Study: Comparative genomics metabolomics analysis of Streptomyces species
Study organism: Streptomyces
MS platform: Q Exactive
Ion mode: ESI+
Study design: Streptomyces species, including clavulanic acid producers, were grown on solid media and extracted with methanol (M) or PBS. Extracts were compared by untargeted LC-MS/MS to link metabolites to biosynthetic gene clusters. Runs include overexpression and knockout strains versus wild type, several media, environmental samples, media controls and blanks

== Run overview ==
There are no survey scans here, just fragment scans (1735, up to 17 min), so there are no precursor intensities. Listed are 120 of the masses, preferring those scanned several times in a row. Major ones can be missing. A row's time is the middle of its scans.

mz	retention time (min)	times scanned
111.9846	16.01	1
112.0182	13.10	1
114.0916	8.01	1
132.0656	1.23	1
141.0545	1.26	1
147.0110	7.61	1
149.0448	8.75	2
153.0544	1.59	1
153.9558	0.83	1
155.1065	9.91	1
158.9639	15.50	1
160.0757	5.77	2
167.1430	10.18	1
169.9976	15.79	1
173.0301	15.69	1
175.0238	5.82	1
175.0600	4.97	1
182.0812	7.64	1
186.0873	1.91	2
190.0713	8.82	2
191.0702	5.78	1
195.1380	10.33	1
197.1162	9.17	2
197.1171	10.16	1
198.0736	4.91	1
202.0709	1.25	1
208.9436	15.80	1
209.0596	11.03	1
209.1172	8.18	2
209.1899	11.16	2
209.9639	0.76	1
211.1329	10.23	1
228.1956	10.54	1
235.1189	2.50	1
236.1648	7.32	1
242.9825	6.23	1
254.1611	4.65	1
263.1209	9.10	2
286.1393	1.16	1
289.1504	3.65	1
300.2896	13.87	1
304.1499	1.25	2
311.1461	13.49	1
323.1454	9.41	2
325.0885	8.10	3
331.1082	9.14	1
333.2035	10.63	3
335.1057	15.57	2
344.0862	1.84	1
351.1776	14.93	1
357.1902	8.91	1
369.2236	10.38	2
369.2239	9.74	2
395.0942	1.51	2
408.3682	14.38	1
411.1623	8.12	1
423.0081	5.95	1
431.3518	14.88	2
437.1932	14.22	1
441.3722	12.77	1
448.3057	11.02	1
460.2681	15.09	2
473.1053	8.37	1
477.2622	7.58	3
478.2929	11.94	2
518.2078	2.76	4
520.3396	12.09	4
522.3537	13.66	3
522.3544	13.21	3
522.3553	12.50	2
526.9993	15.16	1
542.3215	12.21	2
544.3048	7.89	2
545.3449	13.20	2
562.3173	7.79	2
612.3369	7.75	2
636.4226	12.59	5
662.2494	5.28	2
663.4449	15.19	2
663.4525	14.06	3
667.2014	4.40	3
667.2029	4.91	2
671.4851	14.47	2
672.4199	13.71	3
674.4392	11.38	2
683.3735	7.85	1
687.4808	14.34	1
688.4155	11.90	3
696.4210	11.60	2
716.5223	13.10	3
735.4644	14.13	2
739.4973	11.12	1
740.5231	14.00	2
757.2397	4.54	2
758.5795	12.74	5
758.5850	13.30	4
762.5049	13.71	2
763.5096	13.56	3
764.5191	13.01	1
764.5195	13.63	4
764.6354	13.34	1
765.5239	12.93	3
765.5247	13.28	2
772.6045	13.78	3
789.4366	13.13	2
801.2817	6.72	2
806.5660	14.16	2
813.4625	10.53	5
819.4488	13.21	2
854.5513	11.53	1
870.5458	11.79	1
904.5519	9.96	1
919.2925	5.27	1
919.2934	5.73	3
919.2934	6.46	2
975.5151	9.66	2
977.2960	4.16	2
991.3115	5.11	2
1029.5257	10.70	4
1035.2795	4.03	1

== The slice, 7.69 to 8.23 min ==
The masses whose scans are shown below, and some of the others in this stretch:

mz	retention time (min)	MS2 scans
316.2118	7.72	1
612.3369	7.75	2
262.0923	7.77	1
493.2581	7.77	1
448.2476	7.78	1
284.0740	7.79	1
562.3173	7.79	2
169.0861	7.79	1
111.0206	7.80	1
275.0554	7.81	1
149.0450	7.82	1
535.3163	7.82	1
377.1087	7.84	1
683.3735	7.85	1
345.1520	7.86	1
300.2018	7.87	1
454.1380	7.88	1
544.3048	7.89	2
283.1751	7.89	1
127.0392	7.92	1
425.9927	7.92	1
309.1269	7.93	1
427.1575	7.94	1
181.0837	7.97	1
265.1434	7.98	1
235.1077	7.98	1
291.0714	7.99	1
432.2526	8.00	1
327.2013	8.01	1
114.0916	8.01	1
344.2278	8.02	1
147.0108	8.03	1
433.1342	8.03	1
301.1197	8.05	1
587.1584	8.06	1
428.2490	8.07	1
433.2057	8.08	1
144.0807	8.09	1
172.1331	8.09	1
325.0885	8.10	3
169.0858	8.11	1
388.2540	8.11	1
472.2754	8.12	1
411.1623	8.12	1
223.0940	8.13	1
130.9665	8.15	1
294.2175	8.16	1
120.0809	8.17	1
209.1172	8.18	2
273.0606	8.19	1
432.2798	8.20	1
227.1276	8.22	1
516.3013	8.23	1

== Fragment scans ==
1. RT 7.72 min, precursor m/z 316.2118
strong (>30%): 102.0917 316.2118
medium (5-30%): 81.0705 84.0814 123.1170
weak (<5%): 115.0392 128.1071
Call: Likely formula C16H29NO5 ([M+H]+, ion C16H30NO5+). Estimated probability 0.91.
Candidates for C16H29NO5 [M+H]+, with the chance of each:
  COC(=O)CCC(=O)OCCN1C(C)(C)CC(O)CC1(C)C: 11%
  CC1(C)CC(OC(=O)CCCC(=O)O)CC(C)(C)N1CCO (in silico): 3%
  COC(=O)CCC(=O)OC1CC(C)(C)N(CCO)C(C)(C)C1 (in silico): 3%
  other: 83%
Assigned peaks:
  m/z 81.0705 C6H9+
  m/z 84.0814 C5H10N+
  m/z 102.0917 C5H12NO+
  m/z 115.0392 C5H7O3+
  m/z 123.1170 C9H15+
  m/z 316.2118 C16H30NO5+ (precursor)

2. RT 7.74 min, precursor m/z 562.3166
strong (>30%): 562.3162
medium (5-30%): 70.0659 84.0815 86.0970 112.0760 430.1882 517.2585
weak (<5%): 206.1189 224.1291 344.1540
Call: Fragments with one fitting formula: 112.0760 C6H10NO+, 86.0970 C5H12N+, 84.0815 C5H10N+, 70.0659 C4H8N+. Possible markers: 86.0970 (leucine or isoleucine immonium), 84.0815 (lysine or pipecolate immonium), 70.0659 (proline immonium).

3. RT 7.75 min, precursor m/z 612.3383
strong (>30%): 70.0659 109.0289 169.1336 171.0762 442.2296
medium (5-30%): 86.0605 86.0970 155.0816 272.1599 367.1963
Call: Fragments with one fitting formula: 169.1336 C9H17N2O+, 155.0816 C7H11N2O2+, 109.0289 C6H5O2+, 86.0970 C5H12N+, 86.0605 C4H8NO+, 70.0659 C4H8N+. Possible markers: 86.0970 (leucine or isoleucine immonium), 70.0659 (proline immonium).

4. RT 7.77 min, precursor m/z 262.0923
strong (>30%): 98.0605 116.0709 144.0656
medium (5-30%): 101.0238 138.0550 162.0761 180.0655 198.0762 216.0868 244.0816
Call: [M+H]+ of C10H15NO7, probably 2-(3-carboxypropanoylamino)hexanedioic acid, O=C(O)CCCC(NC(=O)CCC(=O)O)C(=O)O. Estimated probability 0.74. Class: Carboxylic acids and derivatives.
Candidates for C10H15NO7 [M+H]+, with the chance of each:
  2-(3-carboxypropanoylamino)hexanedioic acid, O=C(O)CCCC(NC(=O)CCC(=O)O)C(=O)O: 74%
  other: 26%
Assigned peaks:
  m/z 98.0605 C5H8NO+
  m/z 101.0238 C4H5O3+ from *C(=O)CCC(=O)O
  m/z 116.0709 C5H10NO2+
  m/z 138.0550 C7H8NO2+
  m/z 144.0656 C6H10NO3+
  m/z 162.0761 C6H12NO4+ from *NC(CCCC(=O)O)C(=O)O
  m/z 180.0655 C9H10NO3+
  m/z 198.0762 C9H12NO4+
  m/z 216.0868 C9H14NO5+
  m/z 244.0816 C10H14NO6+

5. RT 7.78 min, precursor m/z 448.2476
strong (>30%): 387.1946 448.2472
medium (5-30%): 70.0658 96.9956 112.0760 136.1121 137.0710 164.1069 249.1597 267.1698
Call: Fragments with one fitting formula: 137.0710 C7H9N2O+, 136.1121 C9H14N+, 112.0760 C6H10NO+, 70.0658 C4H8N+.

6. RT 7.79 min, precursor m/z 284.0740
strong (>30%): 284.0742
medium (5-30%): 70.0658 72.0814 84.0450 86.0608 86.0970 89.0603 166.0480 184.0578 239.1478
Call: Comes out with scan 4, and together they fit one molecule, C10H15NO7, as [M+H]+ there and [M+Na]+ here. So this ion is probably C10H15NNaO7+.
Assigned peaks:
  m/z 70.0658 C4H8N+
  m/z 72.0814 C4H10N+
  m/z 84.0450 C4H6NO+
  m/z 86.0608 C4H8NO+
  m/z 86.0970 C5H12N+
  m/z 89.0603 C4H9O2+
  m/z 166.0480 C6H9NNaO3+
  m/z 184.0578 C6H11NNaO4+
  m/z 284.0742 C10H15NNaO7+ (precursor)

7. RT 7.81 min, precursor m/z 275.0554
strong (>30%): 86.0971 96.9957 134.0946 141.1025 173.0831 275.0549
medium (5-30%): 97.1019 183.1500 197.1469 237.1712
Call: Unassigned.

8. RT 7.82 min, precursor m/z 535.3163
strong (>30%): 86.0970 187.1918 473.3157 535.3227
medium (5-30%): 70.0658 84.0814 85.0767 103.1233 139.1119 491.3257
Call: Fragments with one fitting formula: 139.1119 C9H15O+, 103.1233 C5H15N2+, 86.0970 C5H12N+, 85.0767 C4H9N2+, 84.0814 C5H10N+, 70.0658 C4H8N+. Possible markers: 86.0970 (leucine or isoleucine immonium), 84.0814 (lysine or pipecolate immonium), 70.0658 (proline immonium).

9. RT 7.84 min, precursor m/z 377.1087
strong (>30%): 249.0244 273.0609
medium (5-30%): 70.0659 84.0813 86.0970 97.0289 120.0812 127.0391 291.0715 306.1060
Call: Fragments with one fitting formula: 127.0391 C6H7O3+, 120.0812 C8H10N+, 97.0289 C5H5O2+, 86.0970 C5H12N+, 84.0813 C5H10N+, 70.0659 C4H8N+. Possible markers: 86.0970 (leucine or isoleucine immonium), 70.0659 (proline immonium).

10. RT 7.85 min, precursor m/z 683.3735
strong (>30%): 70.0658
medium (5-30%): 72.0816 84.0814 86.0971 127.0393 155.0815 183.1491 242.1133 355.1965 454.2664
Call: Fragments with one fitting formula: 127.0393 C6H7O3+, 86.0971 C5H12N+, 84.0814 C5H10N+, 70.0658 C4H8N+. Possible markers: 70.0658 (proline immonium).

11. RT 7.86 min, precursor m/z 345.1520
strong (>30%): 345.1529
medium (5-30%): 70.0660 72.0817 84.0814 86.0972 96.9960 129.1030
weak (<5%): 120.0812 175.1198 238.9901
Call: Fragments with one fitting formula: 129.1030 C6H13N2O+, 120.0812 C8H10N+, 86.0972 C5H12N+, 84.0814 C5H10N+. Possible markers: 120.0812 (phenylalanine immonium), 86.0972 (leucine or isoleucine immonium), 84.0814 (lysine or pipecolate immonium).

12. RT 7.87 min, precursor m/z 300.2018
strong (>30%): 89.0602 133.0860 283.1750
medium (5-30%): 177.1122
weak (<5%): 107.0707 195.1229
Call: [M+NH4]+ of C12H26O7: Hexaethylene glycol, OCCOCCOCCOCCOCCOCCO. Estimated probability 0.95. Class: Organooxygen compounds.
Candidates for C12H26O7 [M+NH4]+, with the chance of each:
  Hexaethylene glycol, OCCOCCOCCOCCOCCOCCO: 95%
  other: 5%
Assigned peaks:
  m/z 89.0602 C4H9O2+ from *CCOCCO
  m/z 107.0707 C4H11O3+ from *OCCOCCO
  m/z 133.0860 C6H13O3+ from *CCOCCOCCO

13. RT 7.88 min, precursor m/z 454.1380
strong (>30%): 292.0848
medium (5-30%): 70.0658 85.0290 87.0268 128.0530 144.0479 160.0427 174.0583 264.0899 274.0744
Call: Fragments with one fitting formula: 85.0290 C4H5O2+, 70.0658 C4H8N+.

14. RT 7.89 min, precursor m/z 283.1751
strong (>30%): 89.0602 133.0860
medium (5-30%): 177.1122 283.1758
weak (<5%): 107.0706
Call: Comes out with scan 12, and the two masses fit one molecule, C12H26O7, as [M+NH4]+ there and [M+H]+ here. Hexaethylene glycol, C12H26O7, [M+H]+, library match (level 2). SMILES OCCOCCOCCOCCOCCOCCO Stereochemistry is not determined.
Assigned peaks:
  m/z 89.0602 C4H9O2+ from *CCOCCO
  m/z 133.0860 C6H13O3+ from *CCOCCOCCO
  m/z 177.1122 C8H17O4+ from *CCOCCOCCOCCO
  m/z 283.1758 C12H27O7+ (precursor)

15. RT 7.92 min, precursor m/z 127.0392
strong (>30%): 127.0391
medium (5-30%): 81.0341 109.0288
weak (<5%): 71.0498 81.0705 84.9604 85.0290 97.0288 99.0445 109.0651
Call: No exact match. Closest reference: 3,4-dihydroxyphenylglycol, OCC(O)c1ccc(O)c(O)c1 ([M+H-H2O]+ 153.0546), shifted by -26.0157 (-C2H2). That gives C6H7O3+. The scaffold is a hypothesis.
Assigned peaks:
  m/z 71.0498 C4H7O+
  m/z 81.0341 C5H5O+
  m/z 85.0290 C4H5O2+
  m/z 97.0288 C5H5O2+
  m/z 99.0445 C5H7O2+
  m/z 109.0288 C6H5O2+
  m/z 127.0391 C6H7O3+ (precursor)

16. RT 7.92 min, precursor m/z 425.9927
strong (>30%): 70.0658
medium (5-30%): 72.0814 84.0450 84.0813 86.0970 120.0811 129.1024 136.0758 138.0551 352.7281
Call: Fragments with one fitting formula: 138.0551 C7H8NO2+, 136.0758 C8H10NO+, 129.1024 C6H13N2O+, 120.0811 C8H10N+, 86.0970 C5H12N+, 84.0813 C5H10N+, 84.0450 C4H6NO+, 72.0814 C4H10N+, 70.0658 C4H8N+. Possible markers: 136.0758 (tyrosine immonium), 84.0813 (lysine or pipecolate immonium), 70.0658 (proline immonium).

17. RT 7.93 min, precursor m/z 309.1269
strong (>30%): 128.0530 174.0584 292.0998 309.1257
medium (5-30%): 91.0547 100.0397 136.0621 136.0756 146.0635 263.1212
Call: [M+H]+ of C15H20N2O3S, probably benzylpenilloic acid, CC1(C)SC(CNC(=O)Cc2ccccc2)NC1C(=O)O. Estimated probability 0.76.
Candidates for C15H20N2O3S [M+H]+, with the chance of each:
  benzylpenilloic acid, CC1(C)SC(CNC(=O)Cc2ccccc2)NC1C(=O)O: 76%
  other: 24%
Assigned peaks:
  m/z 91.0547 C7H7+ benzyl/tropylium
  m/z 100.0397 C4H6NO2+
  m/z 128.0530 C6H10NS+
  m/z 136.0756 C8H10NO+ from *NC(=O)Cc1ccccc1
  m/z 146.0635 C6H12NOS+
  m/z 174.0584 C7H12NO2S+ from *CC1NC(C(=O)O)C(C)(C)S1
  m/z 263.1212 C14H19N2OS+
  m/z 309.1257 C15H21N2O3S+ (precursor)

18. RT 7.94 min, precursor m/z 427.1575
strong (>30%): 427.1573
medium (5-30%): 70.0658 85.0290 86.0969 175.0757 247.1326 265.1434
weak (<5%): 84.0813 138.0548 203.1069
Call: Fragments with one fitting formula: 86.0969 C5H12N+, 85.0290 C4H5O2+, 84.0813 C5H10N+, 70.0658 C4H8N+. Possible markers: 86.0969 (leucine or isoleucine immonium), 84.0813 (lysine or pipecolate immonium), 70.0658 (proline immonium). Ranked ion formulas (unconfirmed): C22H21F2N4O3+ 0.11.

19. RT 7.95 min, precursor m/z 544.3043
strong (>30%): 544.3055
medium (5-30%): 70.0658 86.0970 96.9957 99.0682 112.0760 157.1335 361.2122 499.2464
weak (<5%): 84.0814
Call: Fragments with one fitting formula: 112.0760 C6H10NO+, 86.0970 C5H12N+, 84.0814 C5H10N+, 70.0658 C4H8N+. Possible markers: 86.0970 (leucine or isoleucine immonium), 84.0814 (lysine or pipecolate immonium), 70.0658 (proline immonium).

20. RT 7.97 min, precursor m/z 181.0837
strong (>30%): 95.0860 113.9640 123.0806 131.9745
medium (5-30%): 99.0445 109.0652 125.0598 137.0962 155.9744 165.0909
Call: Best ion formula, uncertain: C8H14NaO3+. The call may need more than this one scan.

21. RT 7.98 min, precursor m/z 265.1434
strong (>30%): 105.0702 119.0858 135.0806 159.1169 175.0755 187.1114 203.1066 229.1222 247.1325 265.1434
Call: Composition C15H21O4+; not identified further. Estimated probability 1.00.
Assigned peaks:
  m/z 105.0702 C8H9+
  m/z 119.0858 C9H11+
  m/z 135.0806 C9H11O+
  m/z 159.1169 C12H15+
  m/z 175.0755 C11H11O2+
  m/z 187.1114 C13H15O+
  m/z 203.1066 C13H15O2+
  m/z 229.1222 C15H17O2+
  m/z 265.1434 C15H21O4+ (precursor)

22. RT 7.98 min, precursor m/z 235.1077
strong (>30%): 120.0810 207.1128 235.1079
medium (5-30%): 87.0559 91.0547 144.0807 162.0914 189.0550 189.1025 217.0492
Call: [M+H]+ of C12H14N2O3; a weak lead is CYCLO(-PHE-SER), O=C1NC(Cc2ccccc2)C(=O)NC1CO or something close to it. Estimated probability 0.60.
Assigned peaks:
  m/z 87.0559 C3H7N2O+
  m/z 91.0547 C7H7+
  m/z 120.0810 C8H10N+
  m/z 144.0807 C10H10N+
  m/z 162.0914 C10H12NO+
  m/z 189.0550 C11H9O3+
  m/z 189.1025 C11H13N2O+
  m/z 207.1128 C11H15N2O2+
  m/z 235.1079 C12H15N2O3+ (precursor)

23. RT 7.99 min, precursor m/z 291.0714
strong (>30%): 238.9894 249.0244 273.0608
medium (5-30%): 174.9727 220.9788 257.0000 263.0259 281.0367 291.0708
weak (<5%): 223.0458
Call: Mass differences fit H2O to 273.0608, C3H6 to 249.0244.

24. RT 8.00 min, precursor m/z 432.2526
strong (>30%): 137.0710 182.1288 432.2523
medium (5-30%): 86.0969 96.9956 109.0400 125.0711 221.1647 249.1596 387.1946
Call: Fragments with one fitting formula: 137.0710 C7H9N2O+, 125.0711 C6H9N2O+, 109.0400 C5H5N2O+, 86.0969 C5H12N+.

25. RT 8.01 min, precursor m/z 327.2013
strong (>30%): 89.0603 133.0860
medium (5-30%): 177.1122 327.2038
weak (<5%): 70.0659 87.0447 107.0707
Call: Composition C14H31O8+; not identified further. Estimated probability 1.00.
Assigned peaks:
  m/z 89.0603 C4H9O2+
  m/z 133.0860 C6H13O3+
  m/z 177.1122 C8H17O4+
  m/z 327.2038 C14H31O8+ (precursor)

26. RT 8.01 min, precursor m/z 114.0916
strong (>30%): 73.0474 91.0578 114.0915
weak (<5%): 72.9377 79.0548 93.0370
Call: Composition C6H12NO+; not identified further. Much of the strong signal is not assigned to this ion.

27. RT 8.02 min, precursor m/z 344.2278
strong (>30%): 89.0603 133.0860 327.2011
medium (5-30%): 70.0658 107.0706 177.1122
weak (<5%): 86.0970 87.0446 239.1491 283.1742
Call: [M+NH4]+ of C14H30O8: heptaethylene glycol, OCCOCCOCCOCCOCCOCCOCCO. Estimated probability 0.96.
Candidates for C14H30O8 [M+NH4]+, with the chance of each:
  heptaethylene glycol, OCCOCCOCCOCCOCCOCCOCCO: 96%
  other: 4%
Assigned peaks:
  m/z 89.0603 C4H9O2+ from *CCOCCO
  m/z 107.0706 C4H11O3+ from *OCCOCCO
  m/z 133.0860 C6H13O3+ from *CCOCCOCCO
  m/z 177.1122 C8H17O4+ from *CCOCCOCCOCCO

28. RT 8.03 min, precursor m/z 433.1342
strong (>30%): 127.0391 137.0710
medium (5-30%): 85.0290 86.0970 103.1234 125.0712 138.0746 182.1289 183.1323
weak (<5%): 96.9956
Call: Fragments with one fitting formula: 137.0710 C7H9N2O+, 127.0391 C6H7O3+, 125.0712 C6H9N2O+, 103.1234 C5H15N2+, 86.0970 C5H12N+, 85.0290 C4H5O2+.

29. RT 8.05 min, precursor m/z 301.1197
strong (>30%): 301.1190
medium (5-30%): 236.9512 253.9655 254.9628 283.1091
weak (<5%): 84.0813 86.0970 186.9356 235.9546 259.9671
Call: Fragments with one fitting formula: 86.0970 C5H12N+, 84.0813 C5H10N+. Possible markers: 86.0970 (leucine or isoleucine immonium), 84.0813 (lysine or pipecolate immonium).

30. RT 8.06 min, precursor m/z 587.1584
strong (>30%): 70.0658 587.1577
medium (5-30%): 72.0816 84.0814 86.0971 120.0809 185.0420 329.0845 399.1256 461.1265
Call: Fragments with one fitting formula: 120.0809 C8H10N+, 86.0971 C5H12N+, 84.0814 C5H10N+, 70.0658 C4H8N+. Possible markers: 120.0809 (phenylalanine immonium), 86.0971 (leucine or isoleucine immonium), 84.0814 (lysine or pipecolate immonium).

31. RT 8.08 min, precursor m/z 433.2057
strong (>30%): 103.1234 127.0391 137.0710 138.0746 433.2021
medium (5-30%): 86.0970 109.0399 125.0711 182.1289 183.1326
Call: Fragments with one fitting formula: 137.0710 C7H9N2O+, 127.0391 C6H7O3+, 125.0711 C6H9N2O+, 109.0399 C5H5N2O+, 103.1234 C5H15N2+, 86.0970 C5H12N+. Possible markers: 86.0970 (leucine or isoleucine immonium).

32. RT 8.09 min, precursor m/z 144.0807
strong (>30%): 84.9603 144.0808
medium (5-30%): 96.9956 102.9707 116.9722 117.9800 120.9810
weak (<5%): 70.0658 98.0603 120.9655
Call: Best ion formula, uncertain: C10H10N+.

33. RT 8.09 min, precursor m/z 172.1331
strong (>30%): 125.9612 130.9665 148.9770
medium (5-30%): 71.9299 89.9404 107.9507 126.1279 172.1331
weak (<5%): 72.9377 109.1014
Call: Composition C9H18NO2+; not identified further. Much of the strong signal is not assigned to this ion.

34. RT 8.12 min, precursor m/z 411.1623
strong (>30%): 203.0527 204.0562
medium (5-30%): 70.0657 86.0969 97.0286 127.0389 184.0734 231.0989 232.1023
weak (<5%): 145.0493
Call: Fragments with one fitting formula: 127.0389 C6H7O3+, 97.0286 C5H5O2+, 86.0969 C5H12N+, 70.0657 C4H8N+.

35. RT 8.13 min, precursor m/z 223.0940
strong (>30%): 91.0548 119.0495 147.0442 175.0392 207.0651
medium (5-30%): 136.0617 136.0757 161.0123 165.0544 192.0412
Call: Not annotated.

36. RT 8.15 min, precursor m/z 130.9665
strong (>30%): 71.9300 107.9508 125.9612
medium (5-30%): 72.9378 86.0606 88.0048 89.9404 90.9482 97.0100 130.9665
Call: Reads as inorganic or metal-containing ion. Estimated probability 0.80.

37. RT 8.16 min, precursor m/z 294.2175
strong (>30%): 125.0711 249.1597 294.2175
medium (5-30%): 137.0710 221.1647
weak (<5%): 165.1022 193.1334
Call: Mass differences fit C2H7N to 249.1597. Fragments with one fitting formula: 137.0710 C7H9N2O+, 125.0711 C6H9N2O+.

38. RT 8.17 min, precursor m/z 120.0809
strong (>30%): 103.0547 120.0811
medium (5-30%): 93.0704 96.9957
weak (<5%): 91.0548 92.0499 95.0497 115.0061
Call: Best ion formula, uncertain: C8H10N+. May be an in-source fragment. Estimated probability 0.90.
Assigned peaks:
  m/z 91.0548 C7H7+
  m/z 93.0704 C7H9+
  m/z 103.0547 C8H7+
  m/z 120.0811 C8H10N+ (precursor)

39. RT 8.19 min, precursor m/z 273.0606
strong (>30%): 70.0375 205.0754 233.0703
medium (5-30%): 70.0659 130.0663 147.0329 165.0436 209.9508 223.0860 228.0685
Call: No confident match or formula.

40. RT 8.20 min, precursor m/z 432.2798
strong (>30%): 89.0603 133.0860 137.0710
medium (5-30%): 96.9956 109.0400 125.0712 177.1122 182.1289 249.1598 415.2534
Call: [M+NH4]+ of C18H38O10, probably Nonaethylene glycol, OCCOCCOCCOCCOCCOCCOCCOCCOCCO. Estimated probability 0.83.
Candidates for C18H38O10 [M+NH4]+, with the chance of each:
  Nonaethylene glycol, OCCOCCOCCOCCOCCOCCOCCOCCOCCO: 83%
  other: 17%
Assigned peaks:
  m/z 89.0603 C4H9O2+ from *CCOCCO
  m/z 133.0860 C6H13O3+ from *CCOCCOCCO
  m/z 177.1122 C8H17O4+ from *CCOCCOCCOCCO

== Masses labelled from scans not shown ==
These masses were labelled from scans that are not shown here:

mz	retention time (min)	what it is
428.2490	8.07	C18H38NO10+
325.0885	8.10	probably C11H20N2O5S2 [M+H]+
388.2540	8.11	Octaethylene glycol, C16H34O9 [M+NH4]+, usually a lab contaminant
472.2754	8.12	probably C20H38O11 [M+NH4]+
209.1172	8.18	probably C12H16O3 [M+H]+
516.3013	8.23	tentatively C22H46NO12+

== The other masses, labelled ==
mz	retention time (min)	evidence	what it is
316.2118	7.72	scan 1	probably C16H29NO5 [M+H]+
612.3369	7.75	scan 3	unknown
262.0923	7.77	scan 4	likely 2-(3-carboxypropanoylamino)hexanedioic acid, C10H15NO7 [M+H]+
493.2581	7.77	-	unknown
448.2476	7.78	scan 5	unknown
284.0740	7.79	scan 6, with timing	probably [M+Na]+ of the molecule that gives 262.0923 (likely 2-(3-carboxypropanoylamino)hexanedioic acid)
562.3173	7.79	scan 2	unknown
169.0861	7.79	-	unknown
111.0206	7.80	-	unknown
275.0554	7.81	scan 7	unknown
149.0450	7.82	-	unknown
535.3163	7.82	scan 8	unknown
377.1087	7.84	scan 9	unknown
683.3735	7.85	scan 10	unknown
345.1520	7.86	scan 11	unknown
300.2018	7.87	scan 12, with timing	probably [M+NH4]+ of the molecule that gives 283.1751 (putatively Hexaethylene glycol), usually a lab contaminant
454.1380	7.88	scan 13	unknown
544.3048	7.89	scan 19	unknown
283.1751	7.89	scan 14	putatively Hexaethylene glycol, C12H26O7 [M+H]+, usually a lab contaminant
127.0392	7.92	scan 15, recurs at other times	C6H7O3+ (perhaps background, or a peak's tail)
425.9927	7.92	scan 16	unknown
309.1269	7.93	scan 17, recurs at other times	likely benzylpenilloic acid, C15H20N2O3S [M+H]+ (perhaps background, or a peak's tail)
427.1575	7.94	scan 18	unknown
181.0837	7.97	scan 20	tentatively C8H14NaO3+
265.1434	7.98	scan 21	C15H21O4+
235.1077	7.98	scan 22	tentatively CYCLO(-PHE-SER) or an isomer, C12H14N2O3 [M+H]+
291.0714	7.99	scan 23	unknown
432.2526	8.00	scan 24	unknown
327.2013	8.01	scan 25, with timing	probably [M+H]+ of the molecule that gives 344.2278 (heptaethylene glycol), usually a lab contaminant
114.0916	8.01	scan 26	probably C6H12NO+ (the spectrum may be mixed)
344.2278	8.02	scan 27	heptaethylene glycol, C14H30O8 [M+NH4]+, usually a lab contaminant
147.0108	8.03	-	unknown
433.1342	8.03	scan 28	unknown
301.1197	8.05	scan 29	unknown
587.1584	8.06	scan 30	unknown
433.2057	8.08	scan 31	unknown
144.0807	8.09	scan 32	tentatively C10H10N+
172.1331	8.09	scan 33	probably C9H18NO2+ (the spectrum may be mixed)
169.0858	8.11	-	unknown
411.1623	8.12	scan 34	unknown
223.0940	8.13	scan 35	unknown
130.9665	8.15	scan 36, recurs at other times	probably an inorganic or metal-containing ion (perhaps background, or a peak's tail)
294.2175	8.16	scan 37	unknown
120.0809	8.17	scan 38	tentatively C8H10N+
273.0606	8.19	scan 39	unknown
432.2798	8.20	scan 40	likely Nonaethylene glycol, C18H38O10 [M+NH4]+, usually a lab contaminant
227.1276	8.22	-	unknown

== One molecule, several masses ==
- At 7.77 min, 2 masses probably come from one molecule, likely 2-(3-carboxypropanoylamino)hexanedioic acid (C10H15NO7): 262.0923 [M+H]+ and 284.0740 [M+Na]+.
- At 7.89 min, 2 masses probably come from one molecule, putatively Hexaethylene glycol (C12H26O7), usually a lab contaminant: 283.1751 [M+H]+ and 300.2018 [M+NH4]+.
- At 8.02 min, 2 masses probably come from one molecule, heptaethylene glycol (C14H30O8), usually a lab contaminant: 344.2278 [M+NH4]+ and 327.2013 [M+H]+.